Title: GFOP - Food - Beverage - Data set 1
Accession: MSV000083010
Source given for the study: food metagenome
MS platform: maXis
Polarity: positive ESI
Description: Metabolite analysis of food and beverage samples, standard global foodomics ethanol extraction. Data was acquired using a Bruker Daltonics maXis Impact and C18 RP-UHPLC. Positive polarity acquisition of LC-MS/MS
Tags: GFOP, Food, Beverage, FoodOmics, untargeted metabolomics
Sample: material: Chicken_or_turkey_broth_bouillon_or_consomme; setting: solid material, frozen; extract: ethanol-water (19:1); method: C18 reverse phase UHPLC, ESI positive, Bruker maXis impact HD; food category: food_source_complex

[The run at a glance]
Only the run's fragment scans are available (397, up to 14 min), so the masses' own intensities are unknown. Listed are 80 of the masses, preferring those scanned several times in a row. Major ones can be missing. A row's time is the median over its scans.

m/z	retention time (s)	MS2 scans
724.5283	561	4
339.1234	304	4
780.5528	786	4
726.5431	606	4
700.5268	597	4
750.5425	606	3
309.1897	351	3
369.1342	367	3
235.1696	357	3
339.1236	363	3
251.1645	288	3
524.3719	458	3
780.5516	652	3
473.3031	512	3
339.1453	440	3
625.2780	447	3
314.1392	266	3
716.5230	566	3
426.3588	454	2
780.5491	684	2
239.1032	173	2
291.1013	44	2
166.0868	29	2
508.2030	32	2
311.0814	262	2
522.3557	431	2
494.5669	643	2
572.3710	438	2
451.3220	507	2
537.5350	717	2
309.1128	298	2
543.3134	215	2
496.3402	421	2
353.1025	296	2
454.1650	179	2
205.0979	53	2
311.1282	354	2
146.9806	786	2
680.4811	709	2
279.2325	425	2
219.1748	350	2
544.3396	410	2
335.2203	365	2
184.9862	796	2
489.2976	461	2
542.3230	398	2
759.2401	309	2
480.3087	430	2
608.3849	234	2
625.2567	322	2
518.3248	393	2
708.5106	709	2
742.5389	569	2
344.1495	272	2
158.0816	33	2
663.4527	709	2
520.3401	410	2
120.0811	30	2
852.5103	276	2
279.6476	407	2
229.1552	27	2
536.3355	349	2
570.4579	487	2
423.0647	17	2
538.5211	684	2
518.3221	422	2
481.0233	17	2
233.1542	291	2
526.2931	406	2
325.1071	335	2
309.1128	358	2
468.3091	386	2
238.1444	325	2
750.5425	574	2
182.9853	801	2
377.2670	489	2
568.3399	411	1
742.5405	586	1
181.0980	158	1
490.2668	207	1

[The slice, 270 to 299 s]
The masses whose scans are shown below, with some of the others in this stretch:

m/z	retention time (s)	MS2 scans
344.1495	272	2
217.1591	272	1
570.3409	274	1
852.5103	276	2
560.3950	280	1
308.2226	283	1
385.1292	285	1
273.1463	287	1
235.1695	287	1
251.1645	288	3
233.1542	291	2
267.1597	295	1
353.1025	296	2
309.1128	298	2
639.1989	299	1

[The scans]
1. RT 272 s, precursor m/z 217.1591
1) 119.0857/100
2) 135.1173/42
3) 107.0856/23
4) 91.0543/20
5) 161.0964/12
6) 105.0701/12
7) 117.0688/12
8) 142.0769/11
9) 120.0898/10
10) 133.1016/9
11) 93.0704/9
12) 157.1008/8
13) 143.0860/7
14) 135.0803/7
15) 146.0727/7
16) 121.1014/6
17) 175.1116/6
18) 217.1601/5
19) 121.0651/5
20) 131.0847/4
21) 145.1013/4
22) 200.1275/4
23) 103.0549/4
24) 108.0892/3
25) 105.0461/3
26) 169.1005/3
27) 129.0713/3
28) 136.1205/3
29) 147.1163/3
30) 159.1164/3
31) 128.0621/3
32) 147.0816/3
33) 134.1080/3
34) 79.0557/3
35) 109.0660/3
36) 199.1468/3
Composition C15H21O+; not identified further. Likely class: Prenol lipids.
Peak formulas, by exact mass:
m/z 91.0543 C7H7+
m/z 93.0704 C7H9+
m/z 105.0701 C8H9+
m/z 107.0856 C8H11+
m/z 119.0857 C9H11+
m/z 121.0651 C8H9O+
m/z 121.1014 C9H13+
m/z 133.1016 C10H13+
m/z 135.0803 C9H11O+
m/z 135.1173 C10H15+
m/z 143.0860 C11H11+
m/z 157.1008 C12H13+
m/z 161.0964 C11H13O+
m/z 175.1116 C12H15O+
m/z 217.1601 precursor

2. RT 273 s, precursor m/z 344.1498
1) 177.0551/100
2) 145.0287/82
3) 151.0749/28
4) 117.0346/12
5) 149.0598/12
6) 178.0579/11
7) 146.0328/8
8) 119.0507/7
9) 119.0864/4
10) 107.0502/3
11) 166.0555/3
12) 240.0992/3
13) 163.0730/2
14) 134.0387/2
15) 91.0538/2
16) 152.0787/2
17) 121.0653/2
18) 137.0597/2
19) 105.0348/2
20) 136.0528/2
Level 2: n-feruloyl-3-methoxytyramine | C19H21NO5 | [M+H]+ | COc1cc(C=CC(O)=NCCc2ccc(O)c(OC)c2)ccc1O. Class: Phenylpropanoids and polyketides / Cinnamic acids and derivatives.
Peak formulas, by exact mass:
m/z 117.0346 C8H5O+
m/z 145.0287 C9H5O2+
m/z 149.0598 C9H9O2+
m/z 151.0749 C9H11O2+
m/z 177.0551 C10H9O3+

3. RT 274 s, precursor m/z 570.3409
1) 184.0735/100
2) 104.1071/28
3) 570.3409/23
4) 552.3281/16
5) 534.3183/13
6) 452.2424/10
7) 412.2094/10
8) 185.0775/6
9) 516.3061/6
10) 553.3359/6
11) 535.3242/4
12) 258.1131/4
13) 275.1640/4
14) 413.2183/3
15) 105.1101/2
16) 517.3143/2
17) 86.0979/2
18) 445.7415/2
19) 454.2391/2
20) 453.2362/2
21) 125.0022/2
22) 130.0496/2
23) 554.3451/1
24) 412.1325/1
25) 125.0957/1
A weak lead: LPC 18:1;O3, C26H52NO10P, [M+H]+.
Peak formulas, by exact mass:
m/z 104.1071 C5H14NO+
m/z 184.0735 C5H15NO4P+
m/z 412.2094 C17H35NO8P+
m/z 452.2424 C20H39NO8P+
m/z 534.3183 C26H49NO8P+
m/z 552.3281 C26H51NO9P+
m/z 570.3409 precursor

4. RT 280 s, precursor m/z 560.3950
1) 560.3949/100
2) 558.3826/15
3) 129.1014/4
Ion formula probably C33H54NO6+. Another ion of the same compound would help confirm this.

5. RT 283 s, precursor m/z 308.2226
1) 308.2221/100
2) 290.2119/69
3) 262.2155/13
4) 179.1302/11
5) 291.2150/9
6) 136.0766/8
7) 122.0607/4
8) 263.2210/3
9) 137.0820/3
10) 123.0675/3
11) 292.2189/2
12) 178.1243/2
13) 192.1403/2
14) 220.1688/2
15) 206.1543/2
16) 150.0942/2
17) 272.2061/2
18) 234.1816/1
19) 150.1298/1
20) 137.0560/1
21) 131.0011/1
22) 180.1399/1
Composition C18H30NO3+; not identified further. This scan alone may not settle the call.
Peak formulas, by exact mass:
m/z 122.0607 C7H8NO+
m/z 136.0766 C8H10NO+
m/z 179.1302 C11H17NO+•
m/z 290.2119 C18H28NO2+
m/z 308.2221 precursor

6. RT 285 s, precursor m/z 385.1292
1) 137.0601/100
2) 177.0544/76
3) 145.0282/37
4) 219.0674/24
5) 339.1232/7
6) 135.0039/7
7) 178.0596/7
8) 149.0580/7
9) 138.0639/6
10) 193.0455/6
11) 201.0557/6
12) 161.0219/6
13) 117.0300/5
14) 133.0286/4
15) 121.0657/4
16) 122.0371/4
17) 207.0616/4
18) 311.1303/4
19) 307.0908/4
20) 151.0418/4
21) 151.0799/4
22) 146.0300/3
C21H21O7+; most likely C21H20O7 as [M+H]+. No structure assigned.
Peak formulas, by exact mass:
m/z 121.0657 C8H9O+
m/z 133.0286 C8H5O2+
m/z 137.0601 C8H9O2+
m/z 145.0282 C9H5O2+
m/z 177.0544 C10H9O3+
m/z 201.0557 C12H9O3+
m/z 339.1232 C20H19O5+

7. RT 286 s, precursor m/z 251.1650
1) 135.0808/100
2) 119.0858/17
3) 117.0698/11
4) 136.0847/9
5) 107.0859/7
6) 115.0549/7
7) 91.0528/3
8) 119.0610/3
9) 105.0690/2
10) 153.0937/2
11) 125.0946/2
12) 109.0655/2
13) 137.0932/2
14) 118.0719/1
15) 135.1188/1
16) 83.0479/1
Composition C15H23O3+; not identified further.
Peak formulas, by exact mass:
m/z 107.0859 C8H11+
m/z 115.0549 C9H7+
m/z 117.0698 C9H9+
m/z 119.0858 C9H11+
m/z 135.0808 C9H11O+

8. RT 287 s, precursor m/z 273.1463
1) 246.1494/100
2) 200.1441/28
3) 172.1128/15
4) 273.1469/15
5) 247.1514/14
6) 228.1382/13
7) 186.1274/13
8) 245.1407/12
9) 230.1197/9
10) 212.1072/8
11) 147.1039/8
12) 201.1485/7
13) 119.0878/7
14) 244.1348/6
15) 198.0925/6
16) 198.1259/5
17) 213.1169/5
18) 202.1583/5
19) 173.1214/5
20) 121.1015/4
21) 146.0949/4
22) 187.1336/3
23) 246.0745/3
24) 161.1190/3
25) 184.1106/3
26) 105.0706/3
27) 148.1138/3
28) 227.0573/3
Composition C15H22NaO3+; not identified further. Another ion of the same compound would help confirm this. Much of the strong signal is not assigned to this ion.

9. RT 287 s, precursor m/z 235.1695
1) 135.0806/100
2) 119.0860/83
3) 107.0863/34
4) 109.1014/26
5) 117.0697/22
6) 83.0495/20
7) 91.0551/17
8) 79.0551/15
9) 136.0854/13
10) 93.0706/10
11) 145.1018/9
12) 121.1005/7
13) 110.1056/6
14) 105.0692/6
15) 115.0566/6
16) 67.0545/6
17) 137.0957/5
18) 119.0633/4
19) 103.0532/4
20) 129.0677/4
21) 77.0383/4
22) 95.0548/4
C15H23O2+; most likely C15H22O2 as [M+H]+. No structure assigned. Likely class: Prenol lipids.
Peak formulas, by exact mass:
m/z 67.0545 C5H7+
m/z 79.0551 C6H7+
m/z 83.0495 C5H7O+
m/z 91.0551 C7H7+
m/z 93.0706 C7H9+
m/z 105.0692 C8H9+
m/z 107.0863 C8H11+
m/z 109.1014 C8H13+
m/z 117.0697 C9H9+
m/z 119.0860 C9H11+
m/z 121.1005 C9H13+
m/z 135.0806 C9H11O+
m/z 137.0957 C9H13O+
m/z 145.1018 C11H13+
Candidates for C15H22O2 [M+H]+, with the chance of each:
C=C1C=CC(C(C)CC(=O)C=C(C)C)CC1O: 0.16
other: 0.84

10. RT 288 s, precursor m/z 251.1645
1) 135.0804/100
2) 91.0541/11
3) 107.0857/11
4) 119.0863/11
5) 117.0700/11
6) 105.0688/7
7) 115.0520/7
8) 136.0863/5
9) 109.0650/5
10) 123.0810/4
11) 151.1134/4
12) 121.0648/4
Composition C15H23O3+; not identified further.
Peak formulas, by exact mass:
m/z 91.0541 C7H7+
m/z 107.0857 C8H11+
m/z 109.0650 C7H9O+
m/z 117.0700 C9H9+
m/z 119.0863 C9H11+
m/z 123.0810 C8H11O+
m/z 135.0804 C9H11O+

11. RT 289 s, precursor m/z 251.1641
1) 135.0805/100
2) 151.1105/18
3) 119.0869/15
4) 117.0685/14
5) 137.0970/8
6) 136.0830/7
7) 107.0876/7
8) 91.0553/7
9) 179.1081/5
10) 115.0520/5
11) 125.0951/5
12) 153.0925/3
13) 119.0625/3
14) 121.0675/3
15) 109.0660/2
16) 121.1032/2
Composition C15H23O3+; not identified further. Another ion of the same compound would help confirm this.
Peak formulas, by exact mass:
m/z 91.0553 C7H7+
m/z 135.0805 C9H11O+
m/z 137.0970 C9H13O+

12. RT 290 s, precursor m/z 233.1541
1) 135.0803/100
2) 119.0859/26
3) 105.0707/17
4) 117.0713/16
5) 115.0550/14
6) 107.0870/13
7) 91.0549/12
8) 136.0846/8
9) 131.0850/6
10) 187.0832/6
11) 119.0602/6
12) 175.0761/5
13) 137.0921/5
Composition C15H21O2+; not identified further.
Peak formulas, by exact mass:
m/z 91.0549 C7H7+
m/z 105.0707 C8H9+
m/z 115.0550 C9H7+
m/z 119.0859 C9H11+
m/z 131.0850 C10H11+
m/z 135.0803 C9H11O+
m/z 175.0761 C11H11O2+
Candidates for C15H20O2 [M+H]+, with the chance of each:
CC(C)=CC(=O)CC(C)c1ccc(C)cc1O: 0.09
Turmeronol A, CC(C)=CC(=O)CC(C)c1ccc(C)c(O)c1: 0.06
other: 0.85

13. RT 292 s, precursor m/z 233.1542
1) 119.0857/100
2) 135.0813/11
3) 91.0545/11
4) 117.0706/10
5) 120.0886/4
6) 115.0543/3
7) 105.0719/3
Composition C15H21O2+; not identified further.
Peak formulas, by exact mass:
m/z 91.0545 C7H7+
m/z 117.0706 C9H9+
m/z 119.0857 C9H11+
m/z 135.0813 C9H11O+

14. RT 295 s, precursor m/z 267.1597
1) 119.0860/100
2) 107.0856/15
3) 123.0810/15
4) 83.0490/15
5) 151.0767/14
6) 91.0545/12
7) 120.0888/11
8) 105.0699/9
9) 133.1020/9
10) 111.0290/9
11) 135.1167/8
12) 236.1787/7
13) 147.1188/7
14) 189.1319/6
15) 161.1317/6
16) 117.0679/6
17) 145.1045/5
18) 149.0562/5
Composition C15H23O4+; not identified further.
Peak formulas, by exact mass:
m/z 83.0490 C5H7O+
m/z 91.0545 C7H7+
m/z 105.0699 C8H9+
m/z 107.0856 C8H11+
m/z 119.0860 C9H11+
m/z 123.0810 C8H11O+
m/z 133.1020 C10H13+
m/z 135.1167 C10H15+

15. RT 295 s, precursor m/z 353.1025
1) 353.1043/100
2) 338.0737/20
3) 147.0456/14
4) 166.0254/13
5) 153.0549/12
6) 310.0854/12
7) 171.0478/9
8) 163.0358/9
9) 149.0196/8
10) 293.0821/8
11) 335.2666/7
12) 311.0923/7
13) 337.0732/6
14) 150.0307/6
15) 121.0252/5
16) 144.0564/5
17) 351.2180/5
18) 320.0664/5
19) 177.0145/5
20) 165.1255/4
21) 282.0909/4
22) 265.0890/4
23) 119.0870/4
Composition C20H17O6+; not identified further. This scan alone may not settle the call.

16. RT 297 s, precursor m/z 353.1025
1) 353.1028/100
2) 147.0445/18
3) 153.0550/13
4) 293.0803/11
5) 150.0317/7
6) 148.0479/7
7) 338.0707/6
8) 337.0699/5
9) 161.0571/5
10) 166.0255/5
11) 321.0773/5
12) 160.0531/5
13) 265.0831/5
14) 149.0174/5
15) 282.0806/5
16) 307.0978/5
Composition C20H17O6+; not identified further.
Peak formulas, by exact mass:
m/z 147.0445 C9H7O2+
m/z 150.0317 C8H6O3+•
m/z 153.0550 C8H9O3+
m/z 160.0531 C10H8O2+•
m/z 166.0255 C8H6O4+•
m/z 293.0803 C18H13O4+
m/z 307.0978 C19H15O4+
m/z 321.0773 C19H13O5+
m/z 337.0699 C19H13O6+
m/z 353.1028 precursor

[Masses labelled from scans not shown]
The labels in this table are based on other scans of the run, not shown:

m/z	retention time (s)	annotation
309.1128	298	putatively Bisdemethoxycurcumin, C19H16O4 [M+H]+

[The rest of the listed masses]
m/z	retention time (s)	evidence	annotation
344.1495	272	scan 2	putatively n-feruloyl-3-methoxytyramine, C19H21NO5 [M+H]+
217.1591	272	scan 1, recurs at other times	C15H21O+ (perhaps background, or a peak's tail)
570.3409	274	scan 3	tentatively LPC 18:1;O3, C26H52NO10P [M+H]+
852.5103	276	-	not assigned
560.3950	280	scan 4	tentatively C33H54NO6+
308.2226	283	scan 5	probably C18H30NO3+
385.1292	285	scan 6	probably C21H20O7 [M+H]+
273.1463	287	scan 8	probably C15H22NaO3+ (the spectrum may be mixed)
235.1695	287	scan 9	probably C15H22O2 [M+H]+
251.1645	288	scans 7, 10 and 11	C15H23O3+
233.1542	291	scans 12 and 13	C15H21O2+
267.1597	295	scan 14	C15H23O4+
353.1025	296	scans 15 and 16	probably C20H17O6+
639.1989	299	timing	probably [2M+Na]+ of the molecule that gives 309.1128 (putatively Bisdemethoxycurcumin)

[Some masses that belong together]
- At 298 s, 2 masses probably come from one molecule, putatively Bisdemethoxycurcumin (C19H16O4): 309.1128 [M+H]+ and 639.1989 [2M+Na]+.